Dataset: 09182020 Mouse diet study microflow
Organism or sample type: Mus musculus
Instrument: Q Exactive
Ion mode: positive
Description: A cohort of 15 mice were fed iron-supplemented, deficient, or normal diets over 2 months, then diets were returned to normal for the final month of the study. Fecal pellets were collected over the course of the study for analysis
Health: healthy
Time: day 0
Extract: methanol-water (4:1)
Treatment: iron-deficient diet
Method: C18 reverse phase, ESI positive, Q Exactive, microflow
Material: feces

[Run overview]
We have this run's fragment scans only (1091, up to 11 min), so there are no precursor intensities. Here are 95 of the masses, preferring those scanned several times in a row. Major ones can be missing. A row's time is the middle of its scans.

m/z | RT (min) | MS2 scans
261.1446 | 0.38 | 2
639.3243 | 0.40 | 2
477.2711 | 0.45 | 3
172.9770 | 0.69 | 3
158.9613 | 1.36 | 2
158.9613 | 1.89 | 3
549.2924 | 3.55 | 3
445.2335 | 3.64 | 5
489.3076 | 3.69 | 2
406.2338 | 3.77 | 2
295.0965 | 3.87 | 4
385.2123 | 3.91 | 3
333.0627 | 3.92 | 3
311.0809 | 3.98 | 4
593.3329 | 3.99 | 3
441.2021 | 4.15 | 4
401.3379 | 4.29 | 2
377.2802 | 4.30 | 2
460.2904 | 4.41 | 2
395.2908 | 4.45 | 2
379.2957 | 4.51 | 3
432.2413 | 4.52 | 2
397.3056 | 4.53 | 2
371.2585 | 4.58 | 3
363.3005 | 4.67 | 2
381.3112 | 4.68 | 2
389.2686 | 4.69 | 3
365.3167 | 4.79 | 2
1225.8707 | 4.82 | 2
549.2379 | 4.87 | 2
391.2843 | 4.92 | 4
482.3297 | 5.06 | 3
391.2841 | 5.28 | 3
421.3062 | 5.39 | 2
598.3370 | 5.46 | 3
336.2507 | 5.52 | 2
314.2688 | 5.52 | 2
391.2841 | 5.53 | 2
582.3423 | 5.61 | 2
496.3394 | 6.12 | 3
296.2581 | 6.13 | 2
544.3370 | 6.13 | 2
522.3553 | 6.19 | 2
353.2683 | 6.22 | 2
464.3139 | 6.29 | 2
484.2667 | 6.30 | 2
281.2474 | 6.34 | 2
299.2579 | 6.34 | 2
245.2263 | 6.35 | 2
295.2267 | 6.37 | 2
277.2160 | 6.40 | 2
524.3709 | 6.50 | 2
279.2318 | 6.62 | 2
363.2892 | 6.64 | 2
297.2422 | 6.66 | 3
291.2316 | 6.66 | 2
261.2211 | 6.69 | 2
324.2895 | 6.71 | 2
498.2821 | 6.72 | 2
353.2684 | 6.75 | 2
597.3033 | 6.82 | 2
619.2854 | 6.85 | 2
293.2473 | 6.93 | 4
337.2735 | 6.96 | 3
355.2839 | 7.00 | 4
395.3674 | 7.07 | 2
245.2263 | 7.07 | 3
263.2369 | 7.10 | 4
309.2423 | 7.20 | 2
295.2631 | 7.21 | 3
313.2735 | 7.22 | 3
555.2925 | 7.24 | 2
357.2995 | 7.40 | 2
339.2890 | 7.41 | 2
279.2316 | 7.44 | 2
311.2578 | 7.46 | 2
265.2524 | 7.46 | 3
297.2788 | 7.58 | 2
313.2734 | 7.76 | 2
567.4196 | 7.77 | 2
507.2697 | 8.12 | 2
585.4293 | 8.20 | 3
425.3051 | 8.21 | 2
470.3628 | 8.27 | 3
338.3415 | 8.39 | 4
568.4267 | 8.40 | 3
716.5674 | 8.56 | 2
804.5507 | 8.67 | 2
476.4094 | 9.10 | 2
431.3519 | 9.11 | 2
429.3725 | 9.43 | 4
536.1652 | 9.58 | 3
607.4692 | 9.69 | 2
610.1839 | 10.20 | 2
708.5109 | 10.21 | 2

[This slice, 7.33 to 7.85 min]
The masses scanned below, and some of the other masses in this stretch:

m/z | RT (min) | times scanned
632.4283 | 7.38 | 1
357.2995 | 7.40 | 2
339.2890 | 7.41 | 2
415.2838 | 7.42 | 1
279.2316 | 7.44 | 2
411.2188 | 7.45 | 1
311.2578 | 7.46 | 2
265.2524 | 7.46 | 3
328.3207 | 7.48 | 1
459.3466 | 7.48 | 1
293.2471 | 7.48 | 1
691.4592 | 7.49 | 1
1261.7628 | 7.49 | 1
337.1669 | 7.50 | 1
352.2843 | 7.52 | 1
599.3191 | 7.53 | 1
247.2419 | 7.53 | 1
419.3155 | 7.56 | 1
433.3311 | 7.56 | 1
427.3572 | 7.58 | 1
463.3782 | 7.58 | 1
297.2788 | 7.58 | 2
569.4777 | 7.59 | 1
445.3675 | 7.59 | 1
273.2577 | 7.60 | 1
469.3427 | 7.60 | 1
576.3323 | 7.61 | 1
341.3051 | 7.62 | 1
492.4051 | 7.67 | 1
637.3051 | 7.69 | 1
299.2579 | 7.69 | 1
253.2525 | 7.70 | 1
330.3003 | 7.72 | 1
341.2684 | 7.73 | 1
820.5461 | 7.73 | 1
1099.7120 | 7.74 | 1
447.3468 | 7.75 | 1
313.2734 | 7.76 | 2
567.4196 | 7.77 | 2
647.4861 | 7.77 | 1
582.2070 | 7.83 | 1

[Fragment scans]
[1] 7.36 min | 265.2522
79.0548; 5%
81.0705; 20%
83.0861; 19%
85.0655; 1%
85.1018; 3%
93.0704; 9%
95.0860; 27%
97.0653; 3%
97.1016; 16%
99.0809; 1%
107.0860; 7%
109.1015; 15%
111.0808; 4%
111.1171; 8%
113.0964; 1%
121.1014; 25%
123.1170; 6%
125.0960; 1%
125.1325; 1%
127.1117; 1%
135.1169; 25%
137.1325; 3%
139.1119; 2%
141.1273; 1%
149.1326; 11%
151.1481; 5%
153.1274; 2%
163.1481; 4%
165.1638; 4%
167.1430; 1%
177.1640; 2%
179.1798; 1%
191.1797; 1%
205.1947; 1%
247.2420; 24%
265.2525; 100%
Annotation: The ion is C18H33O+. Class: Fatty Acyls.
Fragment ions:
265.2525 C18H33O+ (precursor)
247.2420 C18H31+ (loss of H2O)
191.1797 C14H23+ (loss of C4H10O)
177.1640 C13H21+ (loss of C5H12O)
165.1638 C12H21+
163.1481 C12H19+
153.1274 C10H17O+
151.1481 C11H19+
149.1326 C11H17+
139.1119 C9H15O+
137.1325 C10H17+
125.1325 C9H17+
125.0960 C8H13O+
123.1170 C9H15+
111.1171 C8H15+
111.0808 C7H11O+
109.1015 C8H13+
107.0860 C8H11+
97.1016 C7H13+
97.0653 C6H9O+
95.0860 C7H11+
93.0704 C7H9+
85.1018 C6H13+
85.0655 C5H9O+
83.0861 C6H11+
81.0705 C6H9+
79.0548 C6H7+

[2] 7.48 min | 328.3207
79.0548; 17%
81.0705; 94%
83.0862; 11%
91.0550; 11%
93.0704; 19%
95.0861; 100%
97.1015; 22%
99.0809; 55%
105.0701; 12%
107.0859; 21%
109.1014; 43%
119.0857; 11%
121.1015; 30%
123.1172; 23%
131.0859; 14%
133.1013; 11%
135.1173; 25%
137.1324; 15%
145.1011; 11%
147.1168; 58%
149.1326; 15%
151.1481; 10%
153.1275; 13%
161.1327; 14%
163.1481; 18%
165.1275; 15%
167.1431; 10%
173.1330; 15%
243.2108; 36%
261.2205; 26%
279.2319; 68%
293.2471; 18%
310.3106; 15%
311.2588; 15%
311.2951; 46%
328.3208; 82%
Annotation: The ion is C20H42NO2+.
Fragment ions:
328.3208 C20H42NO2+ (precursor)
311.2951 C20H39O2+ (loss of NH3)
310.3106 C20H40NO+ (loss of H2O)
167.1431 C11H19O+
165.1275 C11H17O+
163.1481 C12H19+
161.1327 C12H17+
153.1275 C10H17O+
151.1481 C11H19+
149.1326 C11H17+
147.1168 C11H15+
137.1324 C10H17+
133.1013 C10H13+
123.1172 C9H15+
119.0857 C9H11+
109.1014 C8H13+
107.0859 C8H11+
105.0701 C8H9+
99.0809 C6H11O+
97.1015 C7H13+
95.0861 C7H11+
93.0704 C7H9+
91.0550 C7H7+
83.0862 C6H11+
81.0705 C6H9+
79.0548 C6H7+

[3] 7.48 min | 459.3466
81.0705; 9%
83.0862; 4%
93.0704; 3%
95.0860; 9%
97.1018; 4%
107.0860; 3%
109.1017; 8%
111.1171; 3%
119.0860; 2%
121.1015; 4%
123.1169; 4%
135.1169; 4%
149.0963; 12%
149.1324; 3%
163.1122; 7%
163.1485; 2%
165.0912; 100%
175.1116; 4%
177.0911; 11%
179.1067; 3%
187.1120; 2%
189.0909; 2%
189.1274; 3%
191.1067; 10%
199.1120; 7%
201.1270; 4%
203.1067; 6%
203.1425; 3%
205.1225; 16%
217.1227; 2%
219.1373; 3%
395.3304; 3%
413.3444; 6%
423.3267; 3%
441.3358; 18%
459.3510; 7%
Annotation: The ion is C29H47O4+.
Fragment ions:
459.3510 C29H47O4+ (precursor)
205.1225 C13H17O2+
203.1067 C13H15O2+
199.1120 C14H15O+
191.1067 C12H15O2+
177.0911 C11H13O2+
165.0912 C10H13O2+
163.1122 C11H15O+
149.0963 C10H13O+
123.1169 C9H15+
109.1017 C8H13+
97.1018 C7H13+
95.0860 C7H11+
83.0862 C6H11+
81.0705 C6H9+

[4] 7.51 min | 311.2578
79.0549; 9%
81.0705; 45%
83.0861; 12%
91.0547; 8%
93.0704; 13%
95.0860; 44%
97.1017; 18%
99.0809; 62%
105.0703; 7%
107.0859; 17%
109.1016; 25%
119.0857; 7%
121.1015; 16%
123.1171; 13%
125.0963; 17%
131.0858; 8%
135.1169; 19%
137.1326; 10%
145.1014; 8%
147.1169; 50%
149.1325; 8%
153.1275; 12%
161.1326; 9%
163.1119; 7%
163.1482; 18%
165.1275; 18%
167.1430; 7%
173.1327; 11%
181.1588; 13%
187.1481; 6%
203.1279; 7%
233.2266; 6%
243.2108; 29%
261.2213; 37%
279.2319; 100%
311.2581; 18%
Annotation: Tentatively the lipid FA 18:2;O methyl ester (C19H34O3, [M+H]+).
Fragment ions:
311.2581 C19H35O3+ (precursor)
279.2319 C18H31O2+ (loss of CH4O)
261.2213 C18H29O+
243.2108 C18H27+
233.2266 C17H29+ (loss of C2H6O3)
181.1588 C12H21O+
167.1430 C11H19O+
165.1275 C11H17O+
163.1482 C12H19+
163.1119 C11H15O+
161.1326 C12H17+
153.1275 C10H17O+
149.1325 C11H17+
147.1169 C11H15+
145.1014 C11H13+
137.1326 C10H17+
131.0858 C10H11+
125.0963 C8H13O+
123.1171 C9H15+
119.0857 C9H11+
109.1016 C8H13+
107.0859 C8H11+
105.0703 C8H9+
99.0809 C6H11O+
97.1017 C7H13+
95.0860 C7H11+
93.0704 C7H9+
91.0547 C7H7+
83.0861 C6H11+
81.0705 C6H9+
79.0549 C6H7+

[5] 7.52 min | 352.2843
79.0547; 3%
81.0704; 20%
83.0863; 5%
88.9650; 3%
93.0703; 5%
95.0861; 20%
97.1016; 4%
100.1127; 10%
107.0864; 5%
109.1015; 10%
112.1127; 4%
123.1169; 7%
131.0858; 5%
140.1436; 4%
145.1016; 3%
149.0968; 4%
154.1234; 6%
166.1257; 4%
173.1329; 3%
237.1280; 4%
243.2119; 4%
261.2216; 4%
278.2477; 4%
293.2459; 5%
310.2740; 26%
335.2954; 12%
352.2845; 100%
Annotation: The ion is C21H38NO3+.
Fragment ions:
352.2845 C21H38NO3+ (precursor)
310.2740 C19H36NO2+ (loss of C2H2O)
278.2477 C18H32NO+ (loss of C3H6O2)
261.2216 C18H29O+ (loss of C3H9NO2)
243.2119 C18H27+
173.1329 C13H17+
154.1234 C9H16NO+
149.0968 C10H13O+
145.1016 C11H13+
140.1436 C9H18N+
131.0858 C10H11+
123.1169 C9H15+
112.1127 C7H14N+
109.1015 C8H13+
107.0864 C8H11+
100.1127 C6H14N+
97.1016 C7H13+
95.0861 C7H11+
93.0703 C7H9+
83.0863 C6H11+
81.0704 C6H9+
79.0547 C6H7+

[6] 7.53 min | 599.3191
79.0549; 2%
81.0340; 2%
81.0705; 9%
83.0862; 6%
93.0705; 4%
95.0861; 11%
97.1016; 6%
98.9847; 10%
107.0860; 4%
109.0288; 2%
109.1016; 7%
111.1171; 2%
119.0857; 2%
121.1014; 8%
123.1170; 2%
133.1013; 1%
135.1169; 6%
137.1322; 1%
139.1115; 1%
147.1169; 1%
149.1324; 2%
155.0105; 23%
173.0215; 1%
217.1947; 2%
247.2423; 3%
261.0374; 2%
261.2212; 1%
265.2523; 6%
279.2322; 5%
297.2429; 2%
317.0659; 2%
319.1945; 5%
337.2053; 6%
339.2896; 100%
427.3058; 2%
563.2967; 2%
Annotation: Lipid LPI 18:1 (C27H51O12P, [M+H]+); chains and positions are not fixed.
Fragment ions:
339.2896 C21H39O3+
279.2322 C18H31O2+
265.2523 C18H33O+
155.0105 C3H8O5P+
109.1016 C8H13+
98.9847 H4O4P+
97.1016 C7H13+
95.0861 C7H11+
83.0862 C6H11+
81.0705 C6H9+

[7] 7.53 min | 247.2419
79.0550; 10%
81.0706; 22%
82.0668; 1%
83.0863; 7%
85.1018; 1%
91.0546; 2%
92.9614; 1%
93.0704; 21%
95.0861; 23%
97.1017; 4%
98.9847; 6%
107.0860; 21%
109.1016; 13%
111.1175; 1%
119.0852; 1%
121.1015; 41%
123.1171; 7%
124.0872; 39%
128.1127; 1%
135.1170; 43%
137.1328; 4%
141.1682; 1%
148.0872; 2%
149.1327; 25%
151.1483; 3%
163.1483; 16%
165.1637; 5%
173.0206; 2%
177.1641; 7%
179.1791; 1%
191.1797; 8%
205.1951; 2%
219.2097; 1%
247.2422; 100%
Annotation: The ion is C18H31+.
Fragment ions:
247.2422 C18H31+ (precursor)
205.1951 C15H25+ (loss of C3H6)
191.1797 C14H23+ (loss of C4H8)
177.1641 C13H21+ (loss of C5H10)
165.1637 C12H21+ (loss of C6H10)
163.1483 C12H19+ (loss of C6H12)
151.1483 C11H19+ (loss of C7H12)
149.1327 C11H17+ (loss of C7H14)
137.1328 C10H17+
123.1171 C9H15+
109.1016 C8H13+
107.0860 C8H11+
97.1017 C7H13+
95.0861 C7H11+
93.0704 C7H9+
83.0863 C6H11+
81.0706 C6H9+
79.0550 C6H7+

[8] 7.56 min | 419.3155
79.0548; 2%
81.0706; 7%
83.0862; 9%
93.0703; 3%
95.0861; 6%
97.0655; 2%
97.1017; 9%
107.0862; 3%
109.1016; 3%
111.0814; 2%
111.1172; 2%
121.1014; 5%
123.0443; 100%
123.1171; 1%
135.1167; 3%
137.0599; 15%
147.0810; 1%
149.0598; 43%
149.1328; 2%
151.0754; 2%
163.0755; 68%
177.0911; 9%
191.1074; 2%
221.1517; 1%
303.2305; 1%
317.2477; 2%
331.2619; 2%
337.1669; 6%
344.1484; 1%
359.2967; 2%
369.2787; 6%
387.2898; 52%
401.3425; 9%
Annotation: The ion is C26H43O4+.
Fragment ions:
387.2898 C25H39O3+ (loss of CH4O)
369.2787 C25H37O2+
177.0911 C11H13O2+
163.0755 C10H11O2+
149.0598 C9H9O2+
137.0599 C8H9O2+
123.0443 C7H7O2+
97.1017 C7H13+
95.0861 C7H11+
83.0862 C6H11+
81.0706 C6H9+

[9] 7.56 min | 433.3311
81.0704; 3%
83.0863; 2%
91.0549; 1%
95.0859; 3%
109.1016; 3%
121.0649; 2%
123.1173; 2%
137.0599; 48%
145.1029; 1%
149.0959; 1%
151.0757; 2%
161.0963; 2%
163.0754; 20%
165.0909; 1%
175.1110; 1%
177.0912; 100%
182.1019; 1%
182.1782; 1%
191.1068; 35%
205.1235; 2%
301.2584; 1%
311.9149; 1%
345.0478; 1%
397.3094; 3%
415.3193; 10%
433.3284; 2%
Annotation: The ion is C27H45O4+. Class: Prenol lipids.
Fragment ions:
433.3284 C27H45O4+ (precursor)
191.1068 C12H15O2+
177.0912 C11H13O2+
163.0754 C10H11O2+
137.0599 C8H9O2+

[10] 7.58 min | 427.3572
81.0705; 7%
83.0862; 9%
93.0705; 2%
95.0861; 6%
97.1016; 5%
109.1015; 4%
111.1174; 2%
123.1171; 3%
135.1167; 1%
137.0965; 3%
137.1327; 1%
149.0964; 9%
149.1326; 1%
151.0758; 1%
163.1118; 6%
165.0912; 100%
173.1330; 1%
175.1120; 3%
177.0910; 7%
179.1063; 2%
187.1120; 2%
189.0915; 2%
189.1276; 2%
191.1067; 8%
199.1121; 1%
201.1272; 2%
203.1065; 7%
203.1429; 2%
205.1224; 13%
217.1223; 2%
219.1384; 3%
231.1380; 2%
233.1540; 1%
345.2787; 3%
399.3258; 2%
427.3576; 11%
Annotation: The ion is C29H47O2+. Class: Prenol lipids.
Fragment ions:
427.3576 C29H47O2+ (precursor)
205.1224 C13H17O2+
203.1065 C13H15O2+
191.1067 C12H15O2+
177.0910 C11H13O2+
165.0912 C10H13O2+
163.1118 C11H15O+
149.0964 C10H13O+
109.1015 C8H13+
97.1016 C7H13+
95.0861 C7H11+
83.0862 C6H11+
81.0705 C6H9+

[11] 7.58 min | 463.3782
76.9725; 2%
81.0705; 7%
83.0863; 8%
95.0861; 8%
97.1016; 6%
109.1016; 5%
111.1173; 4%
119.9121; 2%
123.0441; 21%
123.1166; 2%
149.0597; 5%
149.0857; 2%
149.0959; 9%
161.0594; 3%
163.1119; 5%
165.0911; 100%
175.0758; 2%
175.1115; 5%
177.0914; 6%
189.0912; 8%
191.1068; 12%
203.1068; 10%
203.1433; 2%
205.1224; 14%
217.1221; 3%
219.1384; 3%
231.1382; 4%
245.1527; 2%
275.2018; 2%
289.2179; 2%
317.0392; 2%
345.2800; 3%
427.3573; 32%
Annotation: C29H51O4+; most likely C29H50O4 as [M+H]+. No structure assigned. Class: Prenol lipids.
Fragment ions:
427.3573 C29H47O2+ (loss of 2 H2O)
205.1224 C13H17O2+
203.1068 C13H15O2+
191.1068 C12H15O2+
189.0912 C12H13O2+
177.0914 C11H13O2+
175.1115 C12H15O+
165.0911 C10H13O2+
163.1119 C11H15O+
149.0959 C10H13O+
149.0597 C9H9O2+
123.0441 C7H7O2+
109.1016 C8H13+
97.1016 C7H13+
95.0861 C7H11+
83.0863 C6H11+
81.0705 C6H9+
Possible structures for C29H50O4 [M+H]+ (probability):
Cc1c(C)c2c(c(C)c1O)CCC(C)(CCCC(C)CCCC(C)(O)CCCC(C)(C)O)O2: 24%
Cc1c(C)c2c(c(C)c1O)CCC(C)(CCCC(C)CC(O)CC(C)CCCC(C)(C)O)O2: 9%
none of these: 67%

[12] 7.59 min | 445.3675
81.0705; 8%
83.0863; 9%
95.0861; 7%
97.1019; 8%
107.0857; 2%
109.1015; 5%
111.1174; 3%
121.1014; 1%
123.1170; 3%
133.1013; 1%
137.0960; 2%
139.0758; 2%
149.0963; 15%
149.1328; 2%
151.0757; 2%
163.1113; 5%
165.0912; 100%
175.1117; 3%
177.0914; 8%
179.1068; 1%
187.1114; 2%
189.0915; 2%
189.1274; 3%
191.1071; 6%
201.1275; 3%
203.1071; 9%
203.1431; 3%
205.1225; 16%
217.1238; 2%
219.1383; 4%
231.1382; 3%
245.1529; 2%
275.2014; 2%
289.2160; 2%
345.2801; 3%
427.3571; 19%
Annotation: Comes out with scan 11, and the two masses fit one molecule, C29H50O4, as [M+H]+ there and [M+H-H2O]+ here. So this ion is probably C29H49O3+.
Fragment ions:
427.3571 C29H47O2+ (loss of H2O)
205.1225 C13H17O2+
203.1071 C13H15O2+
191.1071 C12H15O2+
177.0914 C11H13O2+
165.0912 C10H13O2+
163.1113 C11H15O+
149.0963 C10H13O+
109.1015 C8H13+
97.1019 C7H13+
95.0861 C7H11+
83.0863 C6H11+
81.0705 C6H9+

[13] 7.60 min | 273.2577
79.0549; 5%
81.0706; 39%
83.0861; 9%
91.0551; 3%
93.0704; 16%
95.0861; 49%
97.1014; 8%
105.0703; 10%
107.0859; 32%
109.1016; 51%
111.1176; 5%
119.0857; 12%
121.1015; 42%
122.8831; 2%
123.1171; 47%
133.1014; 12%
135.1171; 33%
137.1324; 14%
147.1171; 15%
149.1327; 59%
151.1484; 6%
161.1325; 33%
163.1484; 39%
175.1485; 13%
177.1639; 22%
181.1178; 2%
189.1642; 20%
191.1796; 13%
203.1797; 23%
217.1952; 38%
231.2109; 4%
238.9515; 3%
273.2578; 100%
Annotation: The ion is C20H33+.
Fragment ions:
273.2578 C20H33+ (precursor)
231.2109 C17H27+ (loss of C3H6)
217.1952 C16H25+ (loss of C4H8)
203.1797 C15H23+ (loss of C5H10)
191.1796 C14H23+ (loss of C6H10)
189.1642 C14H21+ (loss of C6H12)
177.1639 C13H21+ (loss of C7H12)
175.1485 C13H19+ (loss of C7H14)
163.1484 C12H19+
161.1325 C12H17+
151.1484 C11H19+
149.1327 C11H17+
147.1171 C11H15+
137.1324 C10H17+
133.1014 C10H13+
123.1171 C9H15+
119.0857 C9H11+
111.1176 C8H15+
109.1016 C8H13+
107.0859 C8H11+
105.0703 C8H9+
97.1014 C7H13+
95.0861 C7H11+
93.0704 C7H9+
91.0551 C7H7+
83.0861 C6H11+
81.0706 C6H9+
79.0549 C6H7+

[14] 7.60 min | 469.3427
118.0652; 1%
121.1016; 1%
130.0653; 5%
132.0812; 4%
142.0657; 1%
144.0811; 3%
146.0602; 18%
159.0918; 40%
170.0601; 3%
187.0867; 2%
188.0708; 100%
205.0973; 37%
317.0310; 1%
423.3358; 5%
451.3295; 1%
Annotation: C29H45N2O3+; most likely C29H44N2O3 as [M+H]+. No structure assigned.
Fragment ions:
205.0973 C11H13N2O2+
188.0708 C11H10NO2+
159.0918 C10H11N2+
146.0602 C9H8NO+
130.0653 C9H8N+

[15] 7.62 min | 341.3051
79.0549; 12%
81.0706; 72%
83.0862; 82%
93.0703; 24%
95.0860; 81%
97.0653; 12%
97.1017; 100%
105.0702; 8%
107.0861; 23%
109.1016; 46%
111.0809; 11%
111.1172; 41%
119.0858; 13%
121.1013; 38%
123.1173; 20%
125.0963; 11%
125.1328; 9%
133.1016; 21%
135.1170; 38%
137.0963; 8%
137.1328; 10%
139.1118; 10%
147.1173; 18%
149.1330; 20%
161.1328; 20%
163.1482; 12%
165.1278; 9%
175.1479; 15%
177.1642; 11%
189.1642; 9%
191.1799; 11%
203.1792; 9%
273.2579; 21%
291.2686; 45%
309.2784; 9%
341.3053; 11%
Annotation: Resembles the [M+H]+ spectrum of Methyl 12-hydroxyoctadecanoate (CCCCCCC(O)CCCCCCCCCCC(=O)OC, m/z 315.2894); the precursor differs by +C2H2. Ion C21H41O3+, neutral C21H40O3. The formula is firmer than the structure.
Fragment ions:
341.3053 C21H41O3+ (precursor)
291.2686 C20H35O+
273.2579 C20H33+
177.1642 C13H21+
175.1479 C13H19+
165.1278 C11H17O+
163.1482 C12H19+
161.1328 C12H17+
149.1330 C11H17+
147.1173 C11H15+
139.1118 C9H15O+
137.1328 C10H17+
137.0963 C9H13O+
133.1016 C10H13+
125.1328 C9H17+
125.0963 C8H13O+
123.1173 C9H15+
119.0858 C9H11+
111.1172 C8H15+
111.0809 C7H11O+
109.1016 C8H13+
107.0861 C8H11+
105.0702 C8H9+
97.1017 C7H13+
97.0653 C6H9O+
95.0860 C7H11+
93.0703 C7H9+
83.0862 C6H11+
81.0706 C6H9+
79.0549 C6H7+

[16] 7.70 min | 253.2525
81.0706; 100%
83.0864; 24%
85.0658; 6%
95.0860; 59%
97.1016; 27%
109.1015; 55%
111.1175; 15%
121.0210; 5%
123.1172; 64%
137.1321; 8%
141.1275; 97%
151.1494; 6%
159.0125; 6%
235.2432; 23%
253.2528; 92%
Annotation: The ion is C17H33O+.
Fragment ions:
253.2528 C17H33O+ (precursor)
235.2432 C17H31+ (loss of H2O)
151.1494 C11H19+
141.1275 C9H17O+
137.1321 C10H17+
123.1172 C9H15+
111.1175 C8H15+
109.1015 C8H13+
97.1016 C7H13+
95.0860 C7H11+
85.0658 C5H9O+
83.0864 C6H11+
81.0706 C6H9+

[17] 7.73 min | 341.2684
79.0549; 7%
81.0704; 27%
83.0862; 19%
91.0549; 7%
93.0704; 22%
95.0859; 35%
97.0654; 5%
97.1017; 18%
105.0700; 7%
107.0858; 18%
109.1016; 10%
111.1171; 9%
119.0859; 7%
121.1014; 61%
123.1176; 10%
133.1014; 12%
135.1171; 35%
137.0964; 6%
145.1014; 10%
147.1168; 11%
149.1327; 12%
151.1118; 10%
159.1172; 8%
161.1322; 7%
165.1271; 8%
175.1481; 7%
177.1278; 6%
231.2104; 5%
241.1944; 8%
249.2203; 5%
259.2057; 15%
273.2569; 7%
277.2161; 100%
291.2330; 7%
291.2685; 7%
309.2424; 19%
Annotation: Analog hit: FA 18:2 ethyl ester | [M+H]+ | delta +31.9898 | +O2. Ion C20H37O4+, neutral C20H36O4. Treat the relationship as a lead only.
Fragment ions:
277.2161 C18H29O2+
175.1481 C13H19+
165.1271 C11H17O+
161.1322 C12H17+
151.1118 C10H15O+
149.1327 C11H17+
147.1168 C11H15+
133.1014 C10H13+
123.1176 C9H15+
119.0859 C9H11+
111.1171 C8H15+
109.1016 C8H13+
107.0858 C8H11+
105.0700 C8H9+
97.1017 C7H13+
97.0654 C6H9O+
95.0859 C7H11+
93.0704 C7H9+
91.0549 C7H7+
83.0862 C6H11+
81.0704 C6H9+
79.0549 C6H7+

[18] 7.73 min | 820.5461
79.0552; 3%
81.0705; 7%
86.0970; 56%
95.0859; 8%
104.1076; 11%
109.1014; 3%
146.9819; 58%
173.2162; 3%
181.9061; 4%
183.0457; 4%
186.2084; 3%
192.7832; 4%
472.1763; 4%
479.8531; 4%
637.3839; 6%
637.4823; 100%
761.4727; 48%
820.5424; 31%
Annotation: C44H80NNaO9P+; most likely C44H80NO9P as [M+Na]+. No structure assigned.
Fragment ions:
820.5424 C44H80NNaO9P+ (precursor)
761.4727 C41H71NaO9P+ (loss of C3H9N)
637.3839 C33H59NaO8P+
146.9819 C2H5NaO4P+
104.1076 C5H14NO+
95.0859 C7H11+
86.0970 C5H12N+
81.0705 C6H9+

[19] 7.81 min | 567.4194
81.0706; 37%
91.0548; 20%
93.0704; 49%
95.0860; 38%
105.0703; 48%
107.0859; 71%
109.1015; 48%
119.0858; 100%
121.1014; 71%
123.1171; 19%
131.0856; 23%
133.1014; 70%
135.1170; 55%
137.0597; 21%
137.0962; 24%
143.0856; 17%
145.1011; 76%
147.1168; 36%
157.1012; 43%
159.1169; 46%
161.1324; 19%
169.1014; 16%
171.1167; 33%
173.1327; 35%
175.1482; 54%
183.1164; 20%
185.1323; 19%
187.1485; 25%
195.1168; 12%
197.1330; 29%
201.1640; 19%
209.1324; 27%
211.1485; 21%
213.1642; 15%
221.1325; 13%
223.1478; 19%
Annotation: C40H55O2+; most likely C40H54O2 as [M+H]+. No structure assigned.
Fragment ions:
223.1478 C17H19+
221.1325 C17H17+
213.1642 C16H21+
211.1485 C16H19+
209.1324 C16H17+
201.1640 C15H21+
197.1330 C15H17+
195.1168 C15H15+
187.1485 C14H19+
185.1323 C14H17+
183.1164 C14H15+
175.1482 C13H19+
173.1327 C13H17+
171.1167 C13H15+
169.1014 C13H13+
161.1324 C12H17+
159.1169 C12H15+
157.1012 C12H13+
147.1168 C11H15+
145.1011 C11H13+
143.0856 C11H11+
137.0962 C9H13O+
137.0597 C8H9O2+
133.1014 C10H13+
131.0856 C10H11+
123.1171 C9H15+
119.0858 C9H11+
109.1015 C8H13+
107.0859 C8H11+
105.0703 C8H9+
95.0860 C7H11+
93.0704 C7H9+
91.0548 C7H7+
81.0706 C6H9+
Possible structures for C40H54O2 [M+H]+ (probability):
Diatoxanthin, CC(C#CC1=C(C)CC(O)CC1(C)C)=CC=CC(C)=CC=CC=C(C)C=CC=C(C)C=CC1=C(C)CC(O)CC1(C)C: 11%
none of these: 89%

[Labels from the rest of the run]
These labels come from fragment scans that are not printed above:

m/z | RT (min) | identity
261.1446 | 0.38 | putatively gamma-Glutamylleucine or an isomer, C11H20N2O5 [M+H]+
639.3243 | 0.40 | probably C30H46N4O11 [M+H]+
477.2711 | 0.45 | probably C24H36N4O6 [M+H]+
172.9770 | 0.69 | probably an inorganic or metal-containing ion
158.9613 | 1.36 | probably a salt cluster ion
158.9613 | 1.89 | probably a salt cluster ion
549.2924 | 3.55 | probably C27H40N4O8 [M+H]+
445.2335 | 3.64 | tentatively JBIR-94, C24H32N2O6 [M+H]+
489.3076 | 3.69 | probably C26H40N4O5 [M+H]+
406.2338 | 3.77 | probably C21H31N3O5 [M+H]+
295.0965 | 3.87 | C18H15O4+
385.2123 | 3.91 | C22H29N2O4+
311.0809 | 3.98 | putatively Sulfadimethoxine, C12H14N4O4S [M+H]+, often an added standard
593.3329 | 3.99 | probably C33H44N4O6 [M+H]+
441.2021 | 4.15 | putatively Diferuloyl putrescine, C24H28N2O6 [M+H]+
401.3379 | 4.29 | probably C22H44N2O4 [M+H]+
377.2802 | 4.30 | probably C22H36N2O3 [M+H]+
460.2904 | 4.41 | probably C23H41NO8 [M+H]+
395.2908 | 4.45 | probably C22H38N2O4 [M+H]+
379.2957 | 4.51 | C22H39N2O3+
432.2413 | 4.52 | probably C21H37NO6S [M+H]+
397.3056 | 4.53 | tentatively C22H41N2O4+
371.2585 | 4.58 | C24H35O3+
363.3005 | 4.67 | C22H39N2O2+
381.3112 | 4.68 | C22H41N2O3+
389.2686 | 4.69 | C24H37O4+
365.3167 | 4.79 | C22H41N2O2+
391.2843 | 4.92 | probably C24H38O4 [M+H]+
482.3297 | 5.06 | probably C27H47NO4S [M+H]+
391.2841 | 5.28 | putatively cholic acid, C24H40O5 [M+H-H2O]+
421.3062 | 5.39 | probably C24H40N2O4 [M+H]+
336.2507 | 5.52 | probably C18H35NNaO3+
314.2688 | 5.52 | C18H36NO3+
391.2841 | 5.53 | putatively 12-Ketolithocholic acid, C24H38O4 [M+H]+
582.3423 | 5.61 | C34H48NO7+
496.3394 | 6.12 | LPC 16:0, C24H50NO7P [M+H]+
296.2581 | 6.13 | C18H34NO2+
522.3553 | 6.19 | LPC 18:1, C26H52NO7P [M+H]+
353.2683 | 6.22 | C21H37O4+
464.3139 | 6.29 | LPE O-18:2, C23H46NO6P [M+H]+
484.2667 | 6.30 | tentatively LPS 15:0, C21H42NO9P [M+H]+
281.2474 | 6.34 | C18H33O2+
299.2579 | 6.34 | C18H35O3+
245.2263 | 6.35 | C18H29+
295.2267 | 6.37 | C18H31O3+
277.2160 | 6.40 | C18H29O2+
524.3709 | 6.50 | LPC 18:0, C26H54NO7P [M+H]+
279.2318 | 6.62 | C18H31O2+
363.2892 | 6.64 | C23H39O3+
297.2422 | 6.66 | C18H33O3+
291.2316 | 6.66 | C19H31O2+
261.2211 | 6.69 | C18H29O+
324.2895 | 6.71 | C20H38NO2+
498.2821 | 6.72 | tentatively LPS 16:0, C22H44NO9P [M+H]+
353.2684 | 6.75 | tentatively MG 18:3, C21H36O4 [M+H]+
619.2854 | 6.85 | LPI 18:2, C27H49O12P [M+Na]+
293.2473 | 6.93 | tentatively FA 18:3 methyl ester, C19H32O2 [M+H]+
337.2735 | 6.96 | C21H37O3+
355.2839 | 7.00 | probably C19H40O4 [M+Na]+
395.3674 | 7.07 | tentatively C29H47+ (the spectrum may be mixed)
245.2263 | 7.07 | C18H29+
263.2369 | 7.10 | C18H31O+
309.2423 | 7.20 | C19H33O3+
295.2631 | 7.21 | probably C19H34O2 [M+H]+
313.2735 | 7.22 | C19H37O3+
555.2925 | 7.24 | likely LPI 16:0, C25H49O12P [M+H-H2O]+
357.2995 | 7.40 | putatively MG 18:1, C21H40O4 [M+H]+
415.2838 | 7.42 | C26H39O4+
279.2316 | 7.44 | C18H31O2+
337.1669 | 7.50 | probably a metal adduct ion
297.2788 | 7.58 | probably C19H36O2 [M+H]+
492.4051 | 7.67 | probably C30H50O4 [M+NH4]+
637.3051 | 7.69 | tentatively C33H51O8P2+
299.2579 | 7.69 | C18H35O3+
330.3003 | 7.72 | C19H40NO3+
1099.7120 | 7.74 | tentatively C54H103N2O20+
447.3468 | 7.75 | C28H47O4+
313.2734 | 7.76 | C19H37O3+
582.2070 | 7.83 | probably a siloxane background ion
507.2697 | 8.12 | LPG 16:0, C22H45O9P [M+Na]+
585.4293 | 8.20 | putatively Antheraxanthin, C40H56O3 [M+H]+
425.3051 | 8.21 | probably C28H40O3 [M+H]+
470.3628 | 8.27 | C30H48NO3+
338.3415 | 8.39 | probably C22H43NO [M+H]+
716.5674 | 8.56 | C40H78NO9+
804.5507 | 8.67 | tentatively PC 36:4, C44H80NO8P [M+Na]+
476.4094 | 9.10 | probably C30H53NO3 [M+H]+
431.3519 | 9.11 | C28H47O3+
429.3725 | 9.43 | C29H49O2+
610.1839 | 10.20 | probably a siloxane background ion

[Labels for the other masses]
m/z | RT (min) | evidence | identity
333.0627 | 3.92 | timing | probably [M+Na]+ of the molecule that gives 311.0809 (putatively Sulfadimethoxine), often an added standard
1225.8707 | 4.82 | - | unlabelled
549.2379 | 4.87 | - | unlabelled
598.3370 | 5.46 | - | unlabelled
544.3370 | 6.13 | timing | probably [M+Na]+ of the molecule that gives 522.3553 (LPC 18:1)
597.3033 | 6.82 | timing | probably [M+H]+ of the molecule that gives 619.2854 (LPI 18:2)
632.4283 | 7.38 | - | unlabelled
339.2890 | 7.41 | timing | probably [M+H-H2O]+ of the molecule that gives 357.2995 (putatively MG 18:1)
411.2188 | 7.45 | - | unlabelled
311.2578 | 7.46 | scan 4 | tentatively FA 18:2;O methyl ester, C19H34O3 [M+H]+
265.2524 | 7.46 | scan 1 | C18H33O+
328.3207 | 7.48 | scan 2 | C20H42NO2+
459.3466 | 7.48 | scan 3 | C29H47O4+
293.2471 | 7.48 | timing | probably [M+H-H2O]+ of the molecule that gives 311.2578 (tentatively FA 18:2;O methyl ester)
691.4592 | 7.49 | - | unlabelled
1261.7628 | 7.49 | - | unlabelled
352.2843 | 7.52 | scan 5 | C21H38NO3+
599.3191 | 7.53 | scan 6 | LPI 18:1, C27H51O12P [M+H]+
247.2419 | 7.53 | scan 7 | C18H31+
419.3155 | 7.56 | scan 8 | C26H43O4+
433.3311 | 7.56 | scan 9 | C27H45O4+
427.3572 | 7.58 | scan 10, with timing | probably [M+H-2H2O]+ of the molecule that gives 463.3782 (C29H50O4)
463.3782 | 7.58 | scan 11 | probably C29H50O4 [M+H]+
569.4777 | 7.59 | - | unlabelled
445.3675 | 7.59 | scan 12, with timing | probably [M+H-H2O]+ of the molecule that gives 463.3782 (C29H50O4)
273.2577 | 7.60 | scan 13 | C20H33+
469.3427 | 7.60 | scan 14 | probably C29H44N2O3 [M+H]+
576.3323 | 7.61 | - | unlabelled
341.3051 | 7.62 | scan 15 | probably C21H40O3 [M+H]+
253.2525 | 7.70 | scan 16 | C17H33O+
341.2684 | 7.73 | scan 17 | probably C20H36O4 [M+H]+
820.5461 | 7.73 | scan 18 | probably C44H80NO9P [M+Na]+
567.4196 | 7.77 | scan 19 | probably C40H54O2 [M+H]+
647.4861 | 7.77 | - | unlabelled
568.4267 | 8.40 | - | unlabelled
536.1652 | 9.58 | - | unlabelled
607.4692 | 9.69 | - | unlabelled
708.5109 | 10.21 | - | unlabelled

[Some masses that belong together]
- At 3.98 min, 2 masses probably come from one molecule, putatively Sulfadimethoxine (C12H14N4O4S), often an added standard: 311.0809 [M+H]+ and 333.0627 [M+Na]+.
- At 6.19 min, 2 masses probably come from one molecule, LPC 18:1 (C26H52NO7P): 522.3553 [M+H]+ and 544.3370 [M+Na]+.
- At 6.85 min, 2 masses probably come from one molecule, LPI 18:2 (C27H49O12P): 619.2854 [M+Na]+ and 597.3033 [M+H]+.
- At 7.40 min, 2 masses probably come from one molecule, putatively MG 18:1 (C21H40O4): 357.2995 [M+H]+ and 339.2890 [M+H-H2O]+.
- At 7.46 min, 2 masses probably come from one molecule, tentatively FA 18:2;O methyl ester (C19H34O3): 311.2578 [M+H]+ and 293.2471 [M+H-H2O]+.
- At 7.58 min, 3 masses probably come from one molecule, C29H50O4: 463.3782 [M+H]+, 445.3675 [M+H-H2O]+ and 427.3572 [M+H-2H2O]+.